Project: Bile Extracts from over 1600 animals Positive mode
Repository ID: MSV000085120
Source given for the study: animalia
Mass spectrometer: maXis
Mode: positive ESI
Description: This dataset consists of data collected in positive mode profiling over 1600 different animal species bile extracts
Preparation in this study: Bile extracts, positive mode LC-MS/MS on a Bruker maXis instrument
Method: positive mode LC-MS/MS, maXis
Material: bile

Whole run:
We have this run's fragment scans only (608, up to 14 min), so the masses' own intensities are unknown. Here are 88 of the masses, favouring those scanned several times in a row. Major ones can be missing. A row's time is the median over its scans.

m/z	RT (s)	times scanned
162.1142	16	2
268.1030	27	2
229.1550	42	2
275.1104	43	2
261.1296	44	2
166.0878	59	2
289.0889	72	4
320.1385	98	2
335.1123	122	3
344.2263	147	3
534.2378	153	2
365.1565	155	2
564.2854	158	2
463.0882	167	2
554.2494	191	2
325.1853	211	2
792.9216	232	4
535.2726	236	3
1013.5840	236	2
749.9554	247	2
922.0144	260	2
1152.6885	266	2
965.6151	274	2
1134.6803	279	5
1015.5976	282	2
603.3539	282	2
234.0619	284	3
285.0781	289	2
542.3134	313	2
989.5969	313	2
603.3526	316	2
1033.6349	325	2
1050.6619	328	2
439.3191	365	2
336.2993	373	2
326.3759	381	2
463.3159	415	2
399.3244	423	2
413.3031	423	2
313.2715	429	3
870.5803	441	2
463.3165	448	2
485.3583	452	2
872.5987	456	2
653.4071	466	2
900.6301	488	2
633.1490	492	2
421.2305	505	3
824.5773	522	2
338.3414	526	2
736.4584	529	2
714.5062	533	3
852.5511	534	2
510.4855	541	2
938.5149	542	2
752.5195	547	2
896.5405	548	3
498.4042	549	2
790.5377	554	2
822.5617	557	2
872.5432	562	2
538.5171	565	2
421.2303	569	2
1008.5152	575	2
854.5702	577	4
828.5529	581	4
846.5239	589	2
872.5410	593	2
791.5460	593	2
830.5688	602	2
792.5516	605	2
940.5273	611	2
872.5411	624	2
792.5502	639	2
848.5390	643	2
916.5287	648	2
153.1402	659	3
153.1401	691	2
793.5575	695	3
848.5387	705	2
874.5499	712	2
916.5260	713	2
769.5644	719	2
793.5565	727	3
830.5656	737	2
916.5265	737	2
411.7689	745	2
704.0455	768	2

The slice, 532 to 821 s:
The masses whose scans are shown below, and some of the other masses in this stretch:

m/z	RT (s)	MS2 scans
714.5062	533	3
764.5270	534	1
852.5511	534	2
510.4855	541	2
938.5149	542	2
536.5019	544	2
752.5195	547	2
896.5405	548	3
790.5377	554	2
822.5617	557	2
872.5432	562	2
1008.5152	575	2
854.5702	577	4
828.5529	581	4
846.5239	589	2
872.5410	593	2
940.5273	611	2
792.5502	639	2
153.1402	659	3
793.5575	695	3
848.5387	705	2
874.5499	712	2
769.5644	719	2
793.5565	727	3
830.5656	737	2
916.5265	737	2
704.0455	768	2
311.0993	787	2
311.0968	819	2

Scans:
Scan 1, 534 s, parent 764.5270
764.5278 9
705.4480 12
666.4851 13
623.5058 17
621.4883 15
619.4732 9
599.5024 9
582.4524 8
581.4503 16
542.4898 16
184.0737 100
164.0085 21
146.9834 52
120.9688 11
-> Best ion formula, uncertain: C43H75NO8P+. Class: Glycerophospholipids. This scan alone may not settle the call.
Assigned peaks:
120.9688 C2H2O4P+
146.9834 C4H4O4P+
599.5024 C39H67O4+
623.5058 C41H67O4+
666.4851 C38H69NO6P+ (loss of C5H6O2)
705.4480 C40H66O8P+ (loss of C3H9N)
764.5278 C43H75NO8P+ precursor

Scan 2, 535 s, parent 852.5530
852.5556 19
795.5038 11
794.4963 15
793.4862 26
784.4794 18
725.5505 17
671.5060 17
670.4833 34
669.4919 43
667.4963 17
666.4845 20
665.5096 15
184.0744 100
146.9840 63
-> A weak lead: PC 42:10;O, C50H80NO9P, [M+H-H2O]+.
Assigned peaks:
146.9840 C4H4O4P+
725.5505 C49H73O4+
784.4794 C49H69O6P+•
852.5556 C50H79NO8P+ precursor

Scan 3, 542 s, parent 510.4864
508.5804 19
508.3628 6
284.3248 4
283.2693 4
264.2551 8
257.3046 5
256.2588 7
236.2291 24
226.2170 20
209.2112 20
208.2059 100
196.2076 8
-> A weak lead: Cer 32:1;O2, C32H63NO3, [M+H]+. This scan alone may not settle the call.
Assigned peaks:
208.2059 C14H26N+
226.2170 C14H28NO+

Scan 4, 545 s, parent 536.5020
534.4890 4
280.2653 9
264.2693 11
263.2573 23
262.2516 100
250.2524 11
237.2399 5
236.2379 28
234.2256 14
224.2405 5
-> C34H66NO3+; most likely C34H65NO3 as [M+H]+. No structure assigned. Class: Sphingolipids.
Assigned peaks:
236.2379 C16H30N+
250.2524 C17H32N+
262.2516 C18H32N+
264.2693 C18H34N+

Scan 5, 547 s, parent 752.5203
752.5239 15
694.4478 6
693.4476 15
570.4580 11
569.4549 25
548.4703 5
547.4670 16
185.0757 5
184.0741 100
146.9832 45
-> A weak lead: PC 34:5, C42H74NO8P, [M+H]+.
Assigned peaks:
146.9832 C4H4O4P+
693.4476 C39H66O8P+ (loss of C3H9N)
694.4478 C38H65NO8P+ (loss of C4H10)
752.5239 C42H75NO8P+ precursor

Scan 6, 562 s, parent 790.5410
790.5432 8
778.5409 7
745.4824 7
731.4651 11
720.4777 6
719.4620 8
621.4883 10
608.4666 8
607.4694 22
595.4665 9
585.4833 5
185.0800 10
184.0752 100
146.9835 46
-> Best ion formula, uncertain: C45H77NO8P+. This scan alone may not settle the call.
Assigned peaks:
146.9835 C4H4O4P+
585.4833 C38H65O4+
719.4620 C41H68O8P+ (loss of C4H9N)
720.4777 C44H67NO5P+
731.4651 C42H68O8P+ (loss of C3H9N)
745.4824 C43H70O8P+ (loss of C2H7N)
790.5432 C45H77NO8P+ precursor

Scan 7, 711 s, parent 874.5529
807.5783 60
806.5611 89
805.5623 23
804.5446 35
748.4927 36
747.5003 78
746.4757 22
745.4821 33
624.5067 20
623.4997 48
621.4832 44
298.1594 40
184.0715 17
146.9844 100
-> Best ion formula, uncertain: C47H82NNaO10P+. Another ion of the same compound would help confirm this.
Assigned peaks:
146.9844 C4H4O4P+
298.1594 C22H20N+
804.5446 C44H80NNaO8P+ (loss of C3H2O2)

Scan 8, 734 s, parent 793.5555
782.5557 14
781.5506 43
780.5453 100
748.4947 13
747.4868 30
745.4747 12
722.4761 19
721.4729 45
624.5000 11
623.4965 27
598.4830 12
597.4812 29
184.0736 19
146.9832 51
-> Best ion formula, uncertain: C45H79NO8P+. The selected precursor is its M+1 isotope peak.

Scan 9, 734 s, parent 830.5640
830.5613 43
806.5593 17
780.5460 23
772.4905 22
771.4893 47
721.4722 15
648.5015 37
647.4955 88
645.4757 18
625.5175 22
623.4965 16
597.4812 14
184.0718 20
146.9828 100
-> Best ion formula, uncertain: C46H82NNaO8P+. Class: Glycerophospholipids.
Assigned peaks:
146.9828 C4H4O4P+
721.4722 C39H71NaO8P+
771.4893 C43H73NaO8P+ (loss of C3H9N)
780.5460 C42H80NNaO8P+ (loss of C4H2)

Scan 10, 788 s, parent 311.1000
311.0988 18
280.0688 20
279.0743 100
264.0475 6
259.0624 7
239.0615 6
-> C15H14F3N2O2+; most likely C15H13F3N2O2 as [M+H]+. No structure assigned.
Possible structures for C15H13F3N2O2 [M+H]+ (probability):
COC(=O)c1cccnc1Nc1cccc(C(F)(F)F)c1C (0.63)
something else (0.37)
Assigned peaks:
239.0615 C11H9F2N2O2+ (loss of C4H5F)
279.0743 C14H10F3N2O+ (loss of CH4O)
311.0988 C15H14F3N2O2+ precursor

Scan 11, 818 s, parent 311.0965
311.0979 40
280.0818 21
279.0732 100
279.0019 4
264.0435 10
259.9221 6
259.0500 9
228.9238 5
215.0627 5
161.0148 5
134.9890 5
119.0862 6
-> [M+H]+ of C15H13F3N2O2; best candidate, uncertain: COC(=O)c1cccnc1Nc1cccc(C(F)(F)F)c1C.
Possible structures for C15H13F3N2O2 [M+H]+ (probability):
COC(=O)c1cccnc1Nc1cccc(C(F)(F)F)c1C (0.52)
something else (0.48)
Assigned peaks:
279.0732 C14H10F3N2O+ (loss of CH4O)
280.0818 C14H11F3N2O+•
311.0979 C15H14F3N2O2+ precursor

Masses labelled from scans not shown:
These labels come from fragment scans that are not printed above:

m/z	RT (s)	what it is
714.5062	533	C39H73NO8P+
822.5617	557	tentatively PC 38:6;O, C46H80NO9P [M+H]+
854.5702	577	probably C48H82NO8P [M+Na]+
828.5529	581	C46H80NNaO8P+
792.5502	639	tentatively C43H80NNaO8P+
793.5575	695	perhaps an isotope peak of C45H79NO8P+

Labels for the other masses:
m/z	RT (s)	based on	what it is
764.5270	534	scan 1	tentatively C43H75NO8P+
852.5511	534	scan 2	tentatively PC 42:10;O, C50H80NO9P [M+H-H2O]+
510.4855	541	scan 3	tentatively Cer 32:1;O2, C32H63NO3 [M+H]+
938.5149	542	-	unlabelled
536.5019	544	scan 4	probably C34H65NO3 [M+H]+
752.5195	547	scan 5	tentatively PC 34:5, C42H74NO8P [M+H]+
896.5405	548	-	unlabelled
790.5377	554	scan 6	tentatively C45H77NO8P+
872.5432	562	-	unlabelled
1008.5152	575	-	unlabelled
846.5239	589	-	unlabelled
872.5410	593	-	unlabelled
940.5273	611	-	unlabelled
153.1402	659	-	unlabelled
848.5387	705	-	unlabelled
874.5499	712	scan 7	tentatively C47H82NNaO10P+
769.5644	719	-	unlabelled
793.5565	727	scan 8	perhaps an isotope peak of C45H79NO8P+
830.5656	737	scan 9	tentatively C46H82NNaO8P+
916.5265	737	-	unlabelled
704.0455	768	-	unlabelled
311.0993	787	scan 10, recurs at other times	probably C15H13F3N2O2 [M+H]+ (perhaps background, or a peak's tail)
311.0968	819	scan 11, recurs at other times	tentatively COC(=O)c1cccnc1Nc1cccc(C(F)(F)F)c1C, C15H13F3N2O2 [M+H]+ (perhaps background, or a peak's tail)